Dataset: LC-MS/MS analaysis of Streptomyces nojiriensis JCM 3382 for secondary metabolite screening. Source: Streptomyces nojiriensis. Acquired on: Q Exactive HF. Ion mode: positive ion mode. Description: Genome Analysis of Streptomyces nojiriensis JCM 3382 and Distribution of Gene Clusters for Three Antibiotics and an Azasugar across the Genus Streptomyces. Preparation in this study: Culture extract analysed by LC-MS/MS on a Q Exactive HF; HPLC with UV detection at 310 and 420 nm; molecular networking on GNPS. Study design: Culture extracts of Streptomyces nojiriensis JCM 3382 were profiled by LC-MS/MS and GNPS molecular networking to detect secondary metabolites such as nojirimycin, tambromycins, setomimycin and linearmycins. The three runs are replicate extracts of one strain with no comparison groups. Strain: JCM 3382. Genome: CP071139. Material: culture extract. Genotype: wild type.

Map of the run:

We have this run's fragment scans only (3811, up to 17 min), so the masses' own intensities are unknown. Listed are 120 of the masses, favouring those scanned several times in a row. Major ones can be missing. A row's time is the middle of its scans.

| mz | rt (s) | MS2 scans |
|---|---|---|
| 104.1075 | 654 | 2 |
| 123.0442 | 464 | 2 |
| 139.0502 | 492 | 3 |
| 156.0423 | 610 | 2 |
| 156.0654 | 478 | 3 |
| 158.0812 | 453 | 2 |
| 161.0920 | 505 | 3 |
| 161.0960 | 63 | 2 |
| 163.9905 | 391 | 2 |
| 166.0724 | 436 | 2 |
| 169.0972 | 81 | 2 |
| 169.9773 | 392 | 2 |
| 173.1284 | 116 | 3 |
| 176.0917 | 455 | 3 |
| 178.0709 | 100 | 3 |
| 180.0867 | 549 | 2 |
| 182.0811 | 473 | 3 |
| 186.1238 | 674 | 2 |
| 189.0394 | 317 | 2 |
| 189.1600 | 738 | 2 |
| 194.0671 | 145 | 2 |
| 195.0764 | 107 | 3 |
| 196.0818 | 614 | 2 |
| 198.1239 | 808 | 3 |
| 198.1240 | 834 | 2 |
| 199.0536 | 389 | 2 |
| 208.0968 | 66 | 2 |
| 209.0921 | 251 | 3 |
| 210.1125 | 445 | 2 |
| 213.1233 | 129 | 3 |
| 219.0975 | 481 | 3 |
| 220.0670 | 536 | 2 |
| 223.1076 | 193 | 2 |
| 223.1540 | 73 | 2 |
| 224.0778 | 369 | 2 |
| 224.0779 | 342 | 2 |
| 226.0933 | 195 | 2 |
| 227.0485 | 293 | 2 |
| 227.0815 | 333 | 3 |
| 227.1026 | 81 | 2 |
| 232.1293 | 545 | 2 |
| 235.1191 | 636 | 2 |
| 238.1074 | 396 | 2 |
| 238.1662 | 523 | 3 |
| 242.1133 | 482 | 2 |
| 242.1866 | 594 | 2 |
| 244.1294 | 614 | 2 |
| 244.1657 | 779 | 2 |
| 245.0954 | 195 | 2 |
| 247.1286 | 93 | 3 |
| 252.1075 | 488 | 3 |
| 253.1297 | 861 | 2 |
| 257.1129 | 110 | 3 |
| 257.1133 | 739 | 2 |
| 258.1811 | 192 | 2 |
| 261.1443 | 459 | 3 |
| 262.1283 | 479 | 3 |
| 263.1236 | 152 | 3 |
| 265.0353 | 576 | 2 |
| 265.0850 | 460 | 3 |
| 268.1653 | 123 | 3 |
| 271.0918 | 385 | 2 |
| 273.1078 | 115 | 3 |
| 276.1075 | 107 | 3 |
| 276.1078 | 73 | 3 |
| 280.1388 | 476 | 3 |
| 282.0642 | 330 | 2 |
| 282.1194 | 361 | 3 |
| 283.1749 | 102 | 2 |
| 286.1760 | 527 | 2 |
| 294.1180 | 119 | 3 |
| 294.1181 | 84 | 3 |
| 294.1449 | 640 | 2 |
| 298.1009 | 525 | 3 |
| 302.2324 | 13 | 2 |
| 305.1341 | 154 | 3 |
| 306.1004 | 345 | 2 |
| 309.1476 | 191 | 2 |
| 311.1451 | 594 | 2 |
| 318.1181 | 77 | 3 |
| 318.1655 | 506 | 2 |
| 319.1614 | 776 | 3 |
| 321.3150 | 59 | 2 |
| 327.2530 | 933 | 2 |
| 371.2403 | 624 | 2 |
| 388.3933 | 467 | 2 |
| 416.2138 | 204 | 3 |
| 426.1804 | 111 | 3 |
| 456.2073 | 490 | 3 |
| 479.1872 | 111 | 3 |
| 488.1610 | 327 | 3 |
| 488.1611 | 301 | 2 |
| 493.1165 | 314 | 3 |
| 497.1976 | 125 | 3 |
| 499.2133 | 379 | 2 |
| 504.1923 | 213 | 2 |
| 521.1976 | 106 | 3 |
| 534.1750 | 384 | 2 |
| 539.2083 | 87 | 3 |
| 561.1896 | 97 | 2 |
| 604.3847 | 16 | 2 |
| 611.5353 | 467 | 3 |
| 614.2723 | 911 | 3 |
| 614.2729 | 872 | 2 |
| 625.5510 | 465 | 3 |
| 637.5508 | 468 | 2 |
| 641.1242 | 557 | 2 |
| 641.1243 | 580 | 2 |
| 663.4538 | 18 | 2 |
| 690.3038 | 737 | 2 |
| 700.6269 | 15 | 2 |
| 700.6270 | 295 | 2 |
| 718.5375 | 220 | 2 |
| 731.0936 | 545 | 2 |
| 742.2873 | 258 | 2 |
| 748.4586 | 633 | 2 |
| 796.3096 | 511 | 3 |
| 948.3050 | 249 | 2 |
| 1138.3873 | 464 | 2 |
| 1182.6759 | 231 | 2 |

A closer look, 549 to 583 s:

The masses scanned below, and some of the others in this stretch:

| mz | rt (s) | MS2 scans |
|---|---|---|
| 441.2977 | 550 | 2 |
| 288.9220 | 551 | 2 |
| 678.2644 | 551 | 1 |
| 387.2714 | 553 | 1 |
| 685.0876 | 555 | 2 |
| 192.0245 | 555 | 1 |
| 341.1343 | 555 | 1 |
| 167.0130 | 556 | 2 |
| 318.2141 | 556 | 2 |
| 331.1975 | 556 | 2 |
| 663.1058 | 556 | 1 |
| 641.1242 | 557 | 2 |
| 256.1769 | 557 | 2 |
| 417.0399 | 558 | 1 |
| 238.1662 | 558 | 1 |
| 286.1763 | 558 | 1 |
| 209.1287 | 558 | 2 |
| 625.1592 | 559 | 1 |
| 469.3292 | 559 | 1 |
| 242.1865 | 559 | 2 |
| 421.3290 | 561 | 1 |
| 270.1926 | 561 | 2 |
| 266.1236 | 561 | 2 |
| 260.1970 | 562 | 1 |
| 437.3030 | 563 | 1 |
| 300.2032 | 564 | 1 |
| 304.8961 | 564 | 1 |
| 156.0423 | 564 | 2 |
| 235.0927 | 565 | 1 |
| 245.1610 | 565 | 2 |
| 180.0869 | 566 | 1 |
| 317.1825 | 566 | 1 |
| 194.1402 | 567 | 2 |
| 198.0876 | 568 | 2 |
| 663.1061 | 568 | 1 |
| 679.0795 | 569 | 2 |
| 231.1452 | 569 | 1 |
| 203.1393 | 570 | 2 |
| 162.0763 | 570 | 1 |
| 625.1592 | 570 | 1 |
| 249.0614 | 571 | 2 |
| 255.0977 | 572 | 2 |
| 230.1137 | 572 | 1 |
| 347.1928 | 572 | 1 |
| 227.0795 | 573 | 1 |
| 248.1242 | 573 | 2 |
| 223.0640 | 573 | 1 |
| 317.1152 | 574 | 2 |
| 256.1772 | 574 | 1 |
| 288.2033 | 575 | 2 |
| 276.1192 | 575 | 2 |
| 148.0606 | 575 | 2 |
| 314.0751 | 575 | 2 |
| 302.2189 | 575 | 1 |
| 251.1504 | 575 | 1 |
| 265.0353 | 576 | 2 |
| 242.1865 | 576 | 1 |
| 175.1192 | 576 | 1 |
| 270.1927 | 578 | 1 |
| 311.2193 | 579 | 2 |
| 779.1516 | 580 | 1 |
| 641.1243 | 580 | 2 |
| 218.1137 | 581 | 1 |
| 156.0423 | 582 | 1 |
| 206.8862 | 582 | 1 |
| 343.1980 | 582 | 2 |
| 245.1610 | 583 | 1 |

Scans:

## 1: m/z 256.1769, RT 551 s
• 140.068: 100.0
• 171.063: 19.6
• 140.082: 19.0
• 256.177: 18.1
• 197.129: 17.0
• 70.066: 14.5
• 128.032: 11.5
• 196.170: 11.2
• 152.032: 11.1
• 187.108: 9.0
Tentative composition C11H22N5O2+. This spectrum alone may not be enough to confirm it.

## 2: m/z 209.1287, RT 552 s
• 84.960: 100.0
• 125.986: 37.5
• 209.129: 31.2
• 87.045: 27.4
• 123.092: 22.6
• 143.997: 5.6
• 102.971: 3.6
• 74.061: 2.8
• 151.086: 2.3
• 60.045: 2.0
Tentative composition C11H17N2O2+. This spectrum alone may not be enough to confirm it. Some main peaks are unassigned, so the spectrum may be mixed.

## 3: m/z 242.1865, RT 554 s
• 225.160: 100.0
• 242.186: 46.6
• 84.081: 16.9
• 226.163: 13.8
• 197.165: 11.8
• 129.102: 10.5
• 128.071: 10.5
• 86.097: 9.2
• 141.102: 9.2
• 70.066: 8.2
Ion C12H24N3O2+, likely [M+H]+ of C12H23N3O2; structure open.
Candidates for C12H23N3O2 [M+H]+, with the chance of each:
  3-(4-aminobutyl)-6-(2-methylpropyl)piperazine-2,5-dione, CC(C)CC1NC(=O)C(CCCCN)NC1=O (40%)
  3-(4-aminobutyl)-6-[(2S)-butan-2-yl]piperazine-2,5-dione, CCC(C)C1NC(=O)C(CCCCN)NC1=O (in silico) (10%)
  none of these (50%)
Peaks:
  242.186 = precursor
  225.160 = C12H21N2O2+ (NH3 lost)
  197.165 = C11H21N2O+ (CH3NO lost)
  141.102 = C7H13N2O+
  129.102 = C6H13N2O+
  128.071 = C6H10NO2+
  86.097 = C5H12N+
  84.081 = C5H10N+
  70.066 = C4H8N+

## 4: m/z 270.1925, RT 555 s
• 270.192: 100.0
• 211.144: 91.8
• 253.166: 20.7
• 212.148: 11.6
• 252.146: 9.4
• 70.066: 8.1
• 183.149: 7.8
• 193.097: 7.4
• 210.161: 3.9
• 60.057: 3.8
Tentatively cyclo(L-Leu-Arg), CC(C)CC1NC(=O)C(CCCNC(=N)N)NC1=O or a related isomer (C12H23N5O2, [M+H]+). Likely class: Carboxylic acids and derivatives.
Candidates for C12H23N5O2 [M+H]+, with the chance of each:
  cyclo(L-Leu-Arg), CC(C)CC1NC(=O)C(CCCNC(=N)N)NC1=O (36%)
  CCC(C)C1NC(=O)C(CCCNC(=N)N)NC1=O (in silico) (8%)
  none of these (56%)
Peaks:
  270.192 = precursor
  253.166 = C12H21N4O2+ (NH3 lost)
  211.144 = C11H19N2O2+ (CH5N3 lost)
  210.161 = C11H20N3O+ (CH4N2O lost)
  183.149 = C10H19N2O+ (C2H5N3O lost)
  70.066 = C4H8N+

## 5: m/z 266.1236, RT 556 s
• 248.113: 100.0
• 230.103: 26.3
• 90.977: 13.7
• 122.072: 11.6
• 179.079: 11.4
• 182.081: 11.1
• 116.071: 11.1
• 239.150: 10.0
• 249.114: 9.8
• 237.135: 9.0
Ion C10H20NO7+, likely [M+H]+ of C10H19NO7; structure open.
Candidates for C10H19NO7 [M+H]+, with the chance of each:
  1-[(3-carboxypropyl)amino]-1-deoxy-fructofuranose, O=C(O)CCCNCC1(O)OC(CO)C(O)C1O (6%)
  O=CC(NCCCC(=O)O)C(O)C(O)C(O)CO (in silico) (4%)
  none of these (90%)
Peaks:
  248.113 = C10H18NO6+ (H2O lost)
  230.103 = C10H16NO5+ (2 H2O lost)
  182.081 = C9H12NO3+
  116.071 = C5H10NO2+

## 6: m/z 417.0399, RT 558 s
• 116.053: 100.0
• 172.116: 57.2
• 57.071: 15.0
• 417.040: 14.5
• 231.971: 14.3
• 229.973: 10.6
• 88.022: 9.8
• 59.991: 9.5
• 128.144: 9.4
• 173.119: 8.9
Small ions: 128.144 C8H18N+. Candidate ion formulas, none certain: C13H18N2NaO8S2+, score 0.35.

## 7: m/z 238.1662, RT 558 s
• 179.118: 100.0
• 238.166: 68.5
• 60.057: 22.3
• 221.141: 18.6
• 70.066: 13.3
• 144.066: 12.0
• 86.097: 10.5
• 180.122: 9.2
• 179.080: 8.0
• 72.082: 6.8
Ion C11H20N5O+, likely [M+H]+ of C11H19N5O; structure open.
Candidates for C11H19N5O [M+H]+, with the chance of each:
  Argvalin, CC(C)c1ncc(CCCN=C(N)N)[nH]c1=O (38%)
  none of these (62%)
Peaks:
  238.166 = precursor
  179.118 = C10H15N2O+ (CH5N3 lost)
  86.097 = C5H12N+
  72.082 = C4H10N+
  70.066 = C4H8N+

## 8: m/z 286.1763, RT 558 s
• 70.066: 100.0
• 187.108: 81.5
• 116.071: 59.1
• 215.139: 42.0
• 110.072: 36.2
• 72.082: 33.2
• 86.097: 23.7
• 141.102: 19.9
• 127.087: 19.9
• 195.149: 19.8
Ion C13H24N3O4+, likely [M+H]+ of C13H23N3O4; structure open. Likely class: Carboxylic acids and derivatives.
Candidates for C13H23N3O4 [M+H]+, with the chance of each:
  CC(C)CC(N)C(=O)NCC(=O)N1CCCC1C(=O)O (21%)
  Val-Ala-Pro, CC(NC(=O)C(N)C(C)C)C(=O)N1CCCC1C(=O)O (8%)
  Ala-Val-Pro, CC(N)C(=O)NC(C(=O)N1CCCC1C(=O)O)C(C)C (5%)
  none of these (66%)
Peaks:
  215.139 = C10H19N2O3+ (C3H5NO lost)
  195.149 = C11H19N2O+ (C2H5NO3 lost)
  187.108 = C8H15N2O3+ (C5H9NO lost)
  141.102 = C7H13N2O+
  127.087 = C6H11N2O+
  116.071 = C5H10NO2+
  110.072 = C5H8N3+
  86.097 = C5H12N+
  72.082 = C4H10N+
  70.066 = C4H8N+

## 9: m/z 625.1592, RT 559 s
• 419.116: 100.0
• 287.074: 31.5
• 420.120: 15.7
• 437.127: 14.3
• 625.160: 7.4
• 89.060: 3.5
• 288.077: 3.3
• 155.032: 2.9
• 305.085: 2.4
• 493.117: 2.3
Ion C22H34NaO19+, likely [M+Na]+ of C22H34O19; structure open. Likely class: Organooxygen compounds.
Candidates for C22H34O19 [M+Na]+, with the chance of each:
  Ribocitrin, O=C(O)CCC(CC(=O)O)(OC1OC(CO)C(OC2OC(CO)C(O)C2OC2OC(CO)C(O)C2O)C1O)C(=O)O (46%)
  O=C(O)CCC(CC(=O)O)(OC1OC(CO)C(OC2OC(CO)C(O)C2O)C1OC1OC(CO)C(O)C1O)C(=O)O (18%)
  none of these (36%)
Peaks:
  625.160 = precursor
  437.127 = C15H26NaO13+
  419.116 = C15H24NaO12+
  287.074 = C10H16NaO8+

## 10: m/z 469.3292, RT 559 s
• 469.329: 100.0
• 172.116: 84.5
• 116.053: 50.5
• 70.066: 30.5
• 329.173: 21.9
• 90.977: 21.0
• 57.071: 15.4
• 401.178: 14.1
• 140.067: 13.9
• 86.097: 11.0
Small ions: 86.097 C5H12N+.

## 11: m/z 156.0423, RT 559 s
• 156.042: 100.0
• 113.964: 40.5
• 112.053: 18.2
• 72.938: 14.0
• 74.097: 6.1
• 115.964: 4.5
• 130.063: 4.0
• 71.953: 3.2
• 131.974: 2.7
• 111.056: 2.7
Tentative composition C3H11NO4P+. This spectrum alone may not be enough to confirm it.

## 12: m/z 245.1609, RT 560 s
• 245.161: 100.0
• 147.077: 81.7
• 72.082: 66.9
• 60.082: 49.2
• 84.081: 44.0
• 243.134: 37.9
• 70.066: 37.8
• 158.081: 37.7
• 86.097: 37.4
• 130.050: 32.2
Ion C10H21N4O3+, likely [M+H]+ of C10H20N4O3; structure open. This scan alone may not settle the call.
Peaks:
  245.161 = precursor
  158.081 = C7H12NO3+ (C3H9N3 lost)
  147.077 = C5H11N2O3+ (C5H10N2 lost)
  130.050 = C5H8NO3+
  86.097 = C5H12N+
  84.081 = C5H10N+
  72.082 = C4H10N+
  70.066 = C4H8N+
  60.082 = C3H10N+

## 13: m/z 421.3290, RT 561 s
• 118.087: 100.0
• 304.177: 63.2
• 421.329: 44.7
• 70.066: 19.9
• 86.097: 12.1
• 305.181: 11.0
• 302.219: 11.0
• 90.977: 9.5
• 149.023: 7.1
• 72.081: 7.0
Small ions: 149.023 C8H5O3+, 118.087 C5H12NO2+, 86.097 C5H12N+, 72.081 C4H10N+.

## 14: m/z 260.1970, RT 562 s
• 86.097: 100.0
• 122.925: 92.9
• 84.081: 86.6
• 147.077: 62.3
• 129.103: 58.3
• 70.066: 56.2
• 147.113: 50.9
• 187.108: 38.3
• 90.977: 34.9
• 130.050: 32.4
Tentatively Lysyl-Isoleucine, CCC(C)C(NC(=O)C(N)CCCCN)C(=O)O or a related isomer (C12H25N3O3, [M+H]+).
Peaks:
  187.108 = C8H15N2O3+ (C4H11N lost)
  147.113 = C6H15N2O2+
  147.077 = C5H11N2O3+
  130.050 = C5H8NO3+
  129.103 = C6H13N2O+
  86.097 = C5H12N+
  84.081 = C5H10N+
  70.066 = C4H8N+

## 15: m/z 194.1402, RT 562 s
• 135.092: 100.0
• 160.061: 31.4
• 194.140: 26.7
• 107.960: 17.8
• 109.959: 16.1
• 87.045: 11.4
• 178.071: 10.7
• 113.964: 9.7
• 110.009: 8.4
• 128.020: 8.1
Small ions: 135.092 C8H11N2+.

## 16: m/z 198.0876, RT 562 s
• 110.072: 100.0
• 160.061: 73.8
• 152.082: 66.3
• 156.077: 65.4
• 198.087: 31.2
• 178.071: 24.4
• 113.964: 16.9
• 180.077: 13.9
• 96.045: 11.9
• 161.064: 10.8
Tentatively N-Acetylhistidine, CC(=O)NC(Cc1cnc[nH]1)C(=O)O or a related isomer (C8H11N3O3, [M+H]+).
Candidates for C8H11N3O3 [M+H]+, with the chance of each:
  N-Acetylhistidine, CC(=O)NC(Cc1cnc[nH]1)C(=O)O (29%)
  none of these (71%)
Peaks:
  180.077 = C8H10N3O2+ (H2O lost)
  156.077 = C6H10N3O2+ (C2H2O lost)
  152.082 = C7H10N3O+ (CH2O2 lost)
  110.072 = C5H8N3+ (C3H4O3 lost)
  96.045 = C5H6NO+

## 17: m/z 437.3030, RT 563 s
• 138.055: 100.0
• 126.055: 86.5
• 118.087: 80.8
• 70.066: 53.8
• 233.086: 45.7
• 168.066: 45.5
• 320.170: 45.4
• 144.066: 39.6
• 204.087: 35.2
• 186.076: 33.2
Small ions: 168.066 C8H10NO3+, 144.066 C6H10NO3+, 138.055 C7H8NO2+, 126.055 C6H8NO2+, 118.087 C5H12NO2+.

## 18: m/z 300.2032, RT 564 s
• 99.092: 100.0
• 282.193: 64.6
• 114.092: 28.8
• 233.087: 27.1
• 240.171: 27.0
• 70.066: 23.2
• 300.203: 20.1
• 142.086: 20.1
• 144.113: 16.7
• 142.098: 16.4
Ion C13H26N5O3+, likely [M+H]+ of C13H25N5O3; structure open.
Candidates for C13H25N5O3 [M+H]+, with the chance of each:
  CC(=O)NC(C(=O)NC(C=O)CCCNC(=N)N)C(C)C (in silico) (15%)
  none of these (85%)
Peaks:
  300.203 = precursor
  282.193 = C13H24N5O2+ (H2O lost)
  240.171 = C12H22N3O2+ (CH4N2O lost)
  144.113 = C6H14N3O+
  142.098 = C6H12N3O+
  142.086 = C7H12NO2+
  114.092 = C6H12NO+
  99.092 = C5H11N2+
  70.066 = C4H8N+

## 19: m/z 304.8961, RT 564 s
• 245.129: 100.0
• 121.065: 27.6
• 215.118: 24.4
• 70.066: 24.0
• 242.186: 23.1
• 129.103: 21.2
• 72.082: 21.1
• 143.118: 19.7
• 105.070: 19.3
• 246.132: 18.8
No annotation.

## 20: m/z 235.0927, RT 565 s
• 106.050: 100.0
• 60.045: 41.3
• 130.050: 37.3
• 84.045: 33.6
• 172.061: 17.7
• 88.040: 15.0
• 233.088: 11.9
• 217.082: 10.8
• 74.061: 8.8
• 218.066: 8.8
Tentatively NC(CCC(=O)NC(CO)C(=O)O)C(=O)O or a related isomer (C8H14N2O6, [M+H]+). Likely class: Carboxylic acids and derivatives.
Candidates for C8H14N2O6 [M+H]+, with the chance of each:
  NC(CCC(=O)NC(CO)C(=O)O)C(=O)O (43%)
  none of these (57%)
Peaks:
  218.066 = C8H12NO6+ (NH3 lost)
  217.082 = C8H13N2O5+ (H2O lost)
  172.061 = C7H10NO4+ (CH5NO2 lost)
  130.050 = C5H8NO3+
  106.050 = C3H8NO3+
  88.040 = C3H6NO2+
  84.045 = C4H6NO+
  74.061 = C3H8NO+
  60.045 = C2H6NO+

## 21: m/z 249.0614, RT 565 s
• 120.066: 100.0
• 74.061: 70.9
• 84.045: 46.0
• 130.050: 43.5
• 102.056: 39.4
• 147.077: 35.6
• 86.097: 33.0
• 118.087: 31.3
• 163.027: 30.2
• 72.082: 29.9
Small ions: 130.050 C5H8NO3+, 102.056 C4H8NO2+, 84.045 C4H6NO+. Often a marker: 84.045 (glutamate or glutamine fragment); isomers are possible.

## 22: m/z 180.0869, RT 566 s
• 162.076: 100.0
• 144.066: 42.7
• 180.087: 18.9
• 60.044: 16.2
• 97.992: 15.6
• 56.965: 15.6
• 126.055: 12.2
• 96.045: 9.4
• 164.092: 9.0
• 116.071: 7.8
Ion C6H14NO5+, likely [M+H]+ of C6H13NO5; structure open.
Candidates for C6H13NO5 [M+H]+, with the chance of each:
  Nojirimycin, OCC1NC(O)C(O)C(O)C1O (10%)
  Glucosamine, NC1C(O)OC(CO)C(O)C1O (5%)
  none of these (85%)
Peaks:
  180.087 = precursor
  162.076 = C6H12NO4+ (H2O lost)
  144.066 = C6H10NO3+ (2 H2O lost)
  126.055 = C6H8NO2+ (3 H2O lost)
  116.071 = C5H10NO2+ (CH2O2 + H2O lost)
  96.045 = C5H6NO+
  60.044 = C2H6NO+

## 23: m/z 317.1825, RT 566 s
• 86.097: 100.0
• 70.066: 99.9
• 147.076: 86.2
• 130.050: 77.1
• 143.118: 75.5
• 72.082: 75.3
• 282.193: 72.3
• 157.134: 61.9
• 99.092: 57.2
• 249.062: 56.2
Small ions: 157.134 C8H17N2O+, 143.118 C7H15N2O+, 130.050 C5H8NO3+, 99.092 C5H11N2+, 86.097 C5H12N+. Often a marker: 86.097 (leucine or isoleucine immonium); isomers are possible.

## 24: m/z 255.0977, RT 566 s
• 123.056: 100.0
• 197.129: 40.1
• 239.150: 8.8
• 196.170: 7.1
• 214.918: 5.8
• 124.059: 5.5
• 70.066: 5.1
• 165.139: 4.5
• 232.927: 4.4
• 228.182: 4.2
Losses from the precursor: C5H8O4 to 123.056. Small ions: 123.056 C6H7N2O+.

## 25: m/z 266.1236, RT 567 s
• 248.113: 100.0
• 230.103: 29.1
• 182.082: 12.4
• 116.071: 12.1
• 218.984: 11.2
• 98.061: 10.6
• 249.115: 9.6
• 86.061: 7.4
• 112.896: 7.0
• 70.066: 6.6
Ion C10H20NO7+, likely [M+H]+ of C10H19NO7; structure open.
Candidates for C10H19NO7 [M+H]+, with the chance of each:
  1-[(3-carboxypropyl)amino]-1-deoxy-fructofuranose, O=C(O)CCCNCC1(O)OC(CO)C(O)C1O (6%)
  O=CC(NCCCC(=O)O)C(O)C(O)C(O)CO (in silico) (4%)
  none of these (90%)
Peaks:
  248.113 = C10H18NO6+ (H2O lost)
  230.103 = C10H16NO5+ (2 H2O lost)
  182.082 = C9H12NO3+
  116.071 = C5H10NO2+
  98.061 = C5H8NO+
  86.061 = C4H8NO+
  70.066 = C4H8N+

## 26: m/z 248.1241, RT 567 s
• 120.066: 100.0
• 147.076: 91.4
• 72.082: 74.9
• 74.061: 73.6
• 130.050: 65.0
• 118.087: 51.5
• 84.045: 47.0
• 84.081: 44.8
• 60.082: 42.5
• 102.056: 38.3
Ion C9H18N3O5+, likely [M+H]+ of C9H17N3O5; structure open.
Peaks:
  147.076 = C5H11N2O3+
  130.050 = C5H8NO3+
  120.066 = C4H10NO3+
  118.087 = C5H12NO2+
  102.056 = C4H8NO2+
  84.081 = C5H10N+
  84.045 = C4H6NO+
  74.061 = C3H8NO+
  72.082 = C4H10N+
  60.082 = C3H10N+

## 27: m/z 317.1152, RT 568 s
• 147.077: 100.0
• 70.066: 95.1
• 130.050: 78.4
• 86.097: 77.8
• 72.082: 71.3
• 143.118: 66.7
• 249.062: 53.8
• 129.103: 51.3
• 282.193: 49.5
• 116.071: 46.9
Small ions: 147.077 C5H11N2O3+, 143.118 C7H15N2O+, 130.050 C5H8NO3+, 129.103 C6H13N2O+, 116.071 C5H10NO2+, 86.097 C5H12N+. Often a marker: 86.097 (leucine or isoleucine immonium); isomers are possible.

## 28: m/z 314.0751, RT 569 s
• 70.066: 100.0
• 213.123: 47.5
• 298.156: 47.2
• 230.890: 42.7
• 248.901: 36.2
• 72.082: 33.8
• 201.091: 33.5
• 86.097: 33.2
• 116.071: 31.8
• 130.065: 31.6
Ion C10H17KN3O6+, likely [M+K]+ of C10H17N3O6; structure open. Another ion of the same compound would help confirm this.
Peaks:
  130.065 = C9H8N+
  116.071 = C5H10NO2+
  86.097 = C5H12N+
  72.082 = C4H10N+
  70.066 = C4H8N+

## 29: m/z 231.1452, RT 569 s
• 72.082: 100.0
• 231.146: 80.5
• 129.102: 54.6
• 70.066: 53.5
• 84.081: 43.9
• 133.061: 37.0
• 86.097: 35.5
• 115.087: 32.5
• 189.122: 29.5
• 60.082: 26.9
Tentative composition C9H19N4O3+. This spectrum alone may not be enough to confirm it.
Peaks:
  231.146 = precursor
  133.061 = C4H9N2O3+ (C5H10N2 lost)
  129.102 = C6H13N2O+
  115.087 = C5H11N2O+
  86.097 = C5H12N+
  84.081 = C5H10N+
  72.082 = C4H10N+
  70.066 = C4H8N+
  60.082 = C3H10N+

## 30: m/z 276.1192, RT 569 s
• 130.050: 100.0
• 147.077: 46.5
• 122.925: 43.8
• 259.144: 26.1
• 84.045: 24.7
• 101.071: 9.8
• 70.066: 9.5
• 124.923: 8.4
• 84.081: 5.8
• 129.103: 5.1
Composition C10H18N3O6+; not identified further.
Peaks:
  147.077 = C5H11N2O3+
  130.050 = C5H8NO3+
  129.103 = C6H13N2O+
  101.071 = C4H9N2O+
  84.081 = C5H10N+
  84.045 = C4H6NO+
  70.066 = C4H8N+

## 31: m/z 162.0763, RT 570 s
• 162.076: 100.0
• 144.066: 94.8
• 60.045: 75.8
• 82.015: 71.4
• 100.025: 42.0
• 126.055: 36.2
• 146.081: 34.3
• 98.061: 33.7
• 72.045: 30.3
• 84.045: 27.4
Composition C6H12NO4+; not identified further.
Candidates for C6H13NO5 [M+H-H2O]+, with the chance of each:
  Nojirimycin, OCC1NC(O)C(O)C(O)C1O (45%)
  5-[(1S)-1,2-dihydroxyethyl]pyrrolidine-2,3,4-triol, OCC(O)C1NC(O)C(O)C1O (7%)
  2-(hydroxymethyl)piperidine-2,3,4,5-tetrol, OCC1(O)NCC(O)C(O)C1O (4%)
  1-hydroxy-2-(hydroxymethyl)piperidine-3,4,5-triol, OCC1C(O)C(O)C(O)CN1O (3%)
  none of these (41%)
Peaks:
  162.076 = precursor
  144.066 = C6H10NO3+ (H2O lost)
  126.055 = C6H8NO2+ (2 H2O lost)
  98.061 = C5H8NO+ (CH2O2 + H2O lost)
  84.045 = C4H6NO+ (C2H6O3 lost)
  72.045 = C3H6NO+ (C3H6O3 lost)
  60.045 = C2H6NO+

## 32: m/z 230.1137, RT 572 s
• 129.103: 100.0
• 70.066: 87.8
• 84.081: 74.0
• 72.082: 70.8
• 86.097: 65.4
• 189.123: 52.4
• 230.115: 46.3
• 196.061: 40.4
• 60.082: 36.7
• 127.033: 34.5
Ion C9H16N3O4+, likely [M+H]+ of C9H15N3O4; structure open.
Peaks:
  230.115 = precursor
  129.103 = C6H13N2O+
  86.097 = C5H12N+
  84.081 = C5H10N+
  72.082 = C4H10N+
  70.066 = C4H8N+
  60.082 = C3H10N+

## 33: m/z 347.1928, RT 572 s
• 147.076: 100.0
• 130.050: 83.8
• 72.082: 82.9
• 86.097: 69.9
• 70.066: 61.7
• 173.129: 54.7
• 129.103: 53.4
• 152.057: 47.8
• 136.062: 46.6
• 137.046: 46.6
Ion C14H27N4O6+, likely [M+H]+ of C14H26N4O6; structure open. Likely class: Polypeptides.
Peaks:
  173.129 = C8H17N2O2+
  152.057 = C4H10NO5+
  147.076 = C5H11N2O3+
  137.046 = C5H5N4O+
  130.050 = C5H8NO3+
  129.103 = C6H13N2O+
  86.097 = C5H12N+
  72.082 = C4H10N+
  70.066 = C4H8N+

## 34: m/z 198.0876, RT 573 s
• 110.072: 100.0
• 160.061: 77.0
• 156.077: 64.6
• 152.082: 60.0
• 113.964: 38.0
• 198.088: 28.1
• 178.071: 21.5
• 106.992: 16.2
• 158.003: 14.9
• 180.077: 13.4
Tentatively N-Acetylhistidine, CC(=O)NC(Cc1cnc[nH]1)C(=O)O or a related isomer (C8H11N3O3, [M+H]+).
Candidates for C8H11N3O3 [M+H]+, with the chance of each:
  N-Acetylhistidine, CC(=O)NC(Cc1cnc[nH]1)C(=O)O (29%)
  none of these (71%)
Peaks:
  198.088 = precursor
  180.077 = C8H10N3O2+ (H2O lost)
  156.077 = C6H10N3O2+ (C2H2O lost)
  152.082 = C7H10N3O+ (CH2O2 lost)
  110.072 = C5H8N3+ (C3H4O3 lost)

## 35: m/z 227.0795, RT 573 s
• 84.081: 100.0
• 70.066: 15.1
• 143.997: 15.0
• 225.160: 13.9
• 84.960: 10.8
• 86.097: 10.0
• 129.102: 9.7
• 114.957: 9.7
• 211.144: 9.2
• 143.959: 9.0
Small ions: 129.102 C6H13N2O+, 86.097 C5H12N+, 84.081 C5H10N+. Often a marker: 84.081 (lysine or pipecolate immonium); isomers are possible.

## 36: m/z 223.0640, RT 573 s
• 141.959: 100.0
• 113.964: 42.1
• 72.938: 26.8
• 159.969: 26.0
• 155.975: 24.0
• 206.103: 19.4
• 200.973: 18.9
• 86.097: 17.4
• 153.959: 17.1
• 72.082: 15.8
No annotation.

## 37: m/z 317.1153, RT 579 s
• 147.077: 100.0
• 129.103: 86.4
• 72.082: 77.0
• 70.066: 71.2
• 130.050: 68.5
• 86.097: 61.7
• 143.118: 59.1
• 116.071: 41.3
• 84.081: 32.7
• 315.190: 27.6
Small ions: 147.077 C5H11N2O3+, 143.118 C7H15N2O+, 130.050 C5H8NO3+, 129.103 C6H13N2O+, 116.071 C5H10NO2+, 86.097 C5H12N+, 84.081 C5H10N+. Often a marker: 86.097 (leucine or isoleucine immonium), 84.081 (lysine or pipecolate immonium); isomers are possible.

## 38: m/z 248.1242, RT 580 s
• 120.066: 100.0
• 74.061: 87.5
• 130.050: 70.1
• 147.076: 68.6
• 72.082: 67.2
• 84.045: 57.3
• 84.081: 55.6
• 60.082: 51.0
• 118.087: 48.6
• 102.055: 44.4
Ion C9H18N3O5+, likely [M+H]+ of C9H17N3O5; structure open.
Peaks:
  147.076 = C5H11N2O3+
  130.050 = C5H8NO3+
  120.066 = C4H10NO3+
  118.087 = C5H12NO2+
  102.055 = C4H8NO2+
  84.081 = C5H10N+
  84.045 = C4H6NO+
  74.061 = C3H8NO+
  72.082 = C4H10N+
  60.082 = C3H10N+

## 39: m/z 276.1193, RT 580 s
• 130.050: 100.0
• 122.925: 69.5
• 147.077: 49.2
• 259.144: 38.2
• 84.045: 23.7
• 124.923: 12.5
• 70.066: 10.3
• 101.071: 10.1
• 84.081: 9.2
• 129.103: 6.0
Composition C10H18N3O6+; not identified further. Likely class: Carboxylic acids and derivatives.
Peaks:
  147.077 = C5H11N2O3+
  130.050 = C5H8NO3+
  129.103 = C6H13N2O+
  101.071 = C4H9N2O+
  84.081 = C5H10N+
  84.045 = C4H6NO+
  70.066 = C4H8N+

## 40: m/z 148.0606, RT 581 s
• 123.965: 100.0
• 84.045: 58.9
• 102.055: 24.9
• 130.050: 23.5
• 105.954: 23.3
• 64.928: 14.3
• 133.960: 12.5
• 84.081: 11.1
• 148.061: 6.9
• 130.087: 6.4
[M+H]+ of C5H9NO4: glutamic acid, NC(CCC(=O)O)C(=O)O. Some main peaks are unassigned, so the spectrum may be mixed.

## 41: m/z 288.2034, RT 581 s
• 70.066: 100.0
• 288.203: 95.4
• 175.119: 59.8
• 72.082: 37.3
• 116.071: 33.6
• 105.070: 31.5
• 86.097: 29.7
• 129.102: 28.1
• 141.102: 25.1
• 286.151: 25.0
Tentative composition C12H26N5O3+.
Peaks:
  288.203 = precursor
  175.119 = C6H15N4O2+
  141.102 = C7H13N2O+
  129.102 = C6H13N2O+
  116.071 = C5H10NO2+
  105.070 = C8H9+
  86.097 = C5H12N+
  72.082 = C4H10N+
  70.066 = C4H8N+

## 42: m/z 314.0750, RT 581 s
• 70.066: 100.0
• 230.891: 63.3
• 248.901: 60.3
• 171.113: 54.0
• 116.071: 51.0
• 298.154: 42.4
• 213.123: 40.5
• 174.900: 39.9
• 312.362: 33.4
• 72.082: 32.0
Composition C10H17KN3O6+; not identified further. Another ion of the same compound would help confirm this.

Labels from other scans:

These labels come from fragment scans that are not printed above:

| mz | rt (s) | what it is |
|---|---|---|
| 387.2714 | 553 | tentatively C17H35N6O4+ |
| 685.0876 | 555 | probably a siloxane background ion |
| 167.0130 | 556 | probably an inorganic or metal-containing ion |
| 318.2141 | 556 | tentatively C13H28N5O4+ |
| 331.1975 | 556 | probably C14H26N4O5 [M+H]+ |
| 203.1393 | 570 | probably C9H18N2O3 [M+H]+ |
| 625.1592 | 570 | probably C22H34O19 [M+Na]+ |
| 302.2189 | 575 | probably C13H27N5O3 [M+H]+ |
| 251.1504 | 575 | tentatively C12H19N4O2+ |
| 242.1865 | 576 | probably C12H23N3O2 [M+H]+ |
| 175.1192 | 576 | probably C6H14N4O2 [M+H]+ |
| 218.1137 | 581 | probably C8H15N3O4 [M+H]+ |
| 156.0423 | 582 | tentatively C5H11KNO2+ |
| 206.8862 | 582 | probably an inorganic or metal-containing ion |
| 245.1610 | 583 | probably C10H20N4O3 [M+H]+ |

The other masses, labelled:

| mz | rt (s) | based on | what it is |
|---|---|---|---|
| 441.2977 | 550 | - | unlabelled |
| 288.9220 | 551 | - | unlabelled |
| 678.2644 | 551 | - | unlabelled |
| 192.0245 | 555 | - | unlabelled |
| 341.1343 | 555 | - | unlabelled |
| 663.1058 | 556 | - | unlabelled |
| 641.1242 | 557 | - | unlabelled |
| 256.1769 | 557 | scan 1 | tentatively C11H22N5O2+ |
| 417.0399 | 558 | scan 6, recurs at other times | unlabelled (perhaps background, or a peak's tail) |
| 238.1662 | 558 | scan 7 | probably C11H19N5O [M+H]+ |
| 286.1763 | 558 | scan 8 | probably C13H23N3O4 [M+H]+ |
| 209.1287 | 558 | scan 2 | tentatively C11H17N2O2+ (the spectrum may be mixed) |
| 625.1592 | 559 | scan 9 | probably C22H34O19 [M+Na]+ |
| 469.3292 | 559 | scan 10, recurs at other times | unlabelled (perhaps background, or a peak's tail) |
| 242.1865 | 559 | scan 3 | probably C12H23N3O2 [M+H]+ |
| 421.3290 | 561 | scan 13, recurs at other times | unlabelled (perhaps background, or a peak's tail) |
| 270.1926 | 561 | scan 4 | tentatively cyclo(L-Leu-Arg) or an isomer, C12H23N5O2 [M+H]+ |
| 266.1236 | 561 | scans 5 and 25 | probably C10H19NO7 [M+H]+ |
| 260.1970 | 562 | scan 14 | tentatively Lysyl-Isoleucine or an isomer, C12H25N3O3 [M+H]+ |
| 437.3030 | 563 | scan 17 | unlabelled |
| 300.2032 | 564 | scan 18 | probably C13H25N5O3 [M+H]+ |
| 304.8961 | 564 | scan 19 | unlabelled |
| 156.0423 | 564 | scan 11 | tentatively C3H11NO4P+ |
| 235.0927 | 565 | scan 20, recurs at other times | tentatively NC(CCC(=O)NC(CO)C(=O)O)C(=O)O or an isomer, C8H14N2O6 [M+H]+ (perhaps background, or a peak's tail) |
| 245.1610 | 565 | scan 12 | probably C10H20N4O3 [M+H]+ |
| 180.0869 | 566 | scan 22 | probably C6H13NO5 [M+H]+ |
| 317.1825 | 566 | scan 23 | unlabelled |
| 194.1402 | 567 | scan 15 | unlabelled |
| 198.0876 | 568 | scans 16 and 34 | tentatively N-Acetylhistidine or an isomer, C8H11N3O3 [M+H]+ |
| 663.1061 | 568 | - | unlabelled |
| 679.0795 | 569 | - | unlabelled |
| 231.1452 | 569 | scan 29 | tentatively C9H19N4O3+ |
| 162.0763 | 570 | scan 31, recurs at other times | C6H12NO4+ (perhaps background, or a peak's tail) |
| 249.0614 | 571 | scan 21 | unlabelled |
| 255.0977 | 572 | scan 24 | unlabelled |
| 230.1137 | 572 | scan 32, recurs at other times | probably C9H15N3O4 [M+H]+ (perhaps background, or a peak's tail) |
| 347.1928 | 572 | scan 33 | probably C14H26N4O6 [M+H]+ |
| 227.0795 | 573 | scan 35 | unlabelled |
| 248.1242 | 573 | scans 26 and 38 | probably C9H17N3O5 [M+H]+ |
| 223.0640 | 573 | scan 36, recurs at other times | unlabelled (perhaps background, or a peak's tail) |
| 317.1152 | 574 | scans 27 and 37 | unlabelled |
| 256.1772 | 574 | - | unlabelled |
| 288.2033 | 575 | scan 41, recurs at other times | tentatively C12H26N5O3+ (perhaps background, or a peak's tail) |
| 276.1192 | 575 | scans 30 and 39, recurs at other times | C10H18N3O6+ (perhaps background, or a peak's tail) |
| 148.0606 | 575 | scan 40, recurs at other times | likely glutamic acid, C5H9NO4 [M+H]+ (the spectrum may be mixed) (perhaps background, or a peak's tail) |
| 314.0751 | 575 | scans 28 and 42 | probably C10H17N3O6 [M+K]+ |
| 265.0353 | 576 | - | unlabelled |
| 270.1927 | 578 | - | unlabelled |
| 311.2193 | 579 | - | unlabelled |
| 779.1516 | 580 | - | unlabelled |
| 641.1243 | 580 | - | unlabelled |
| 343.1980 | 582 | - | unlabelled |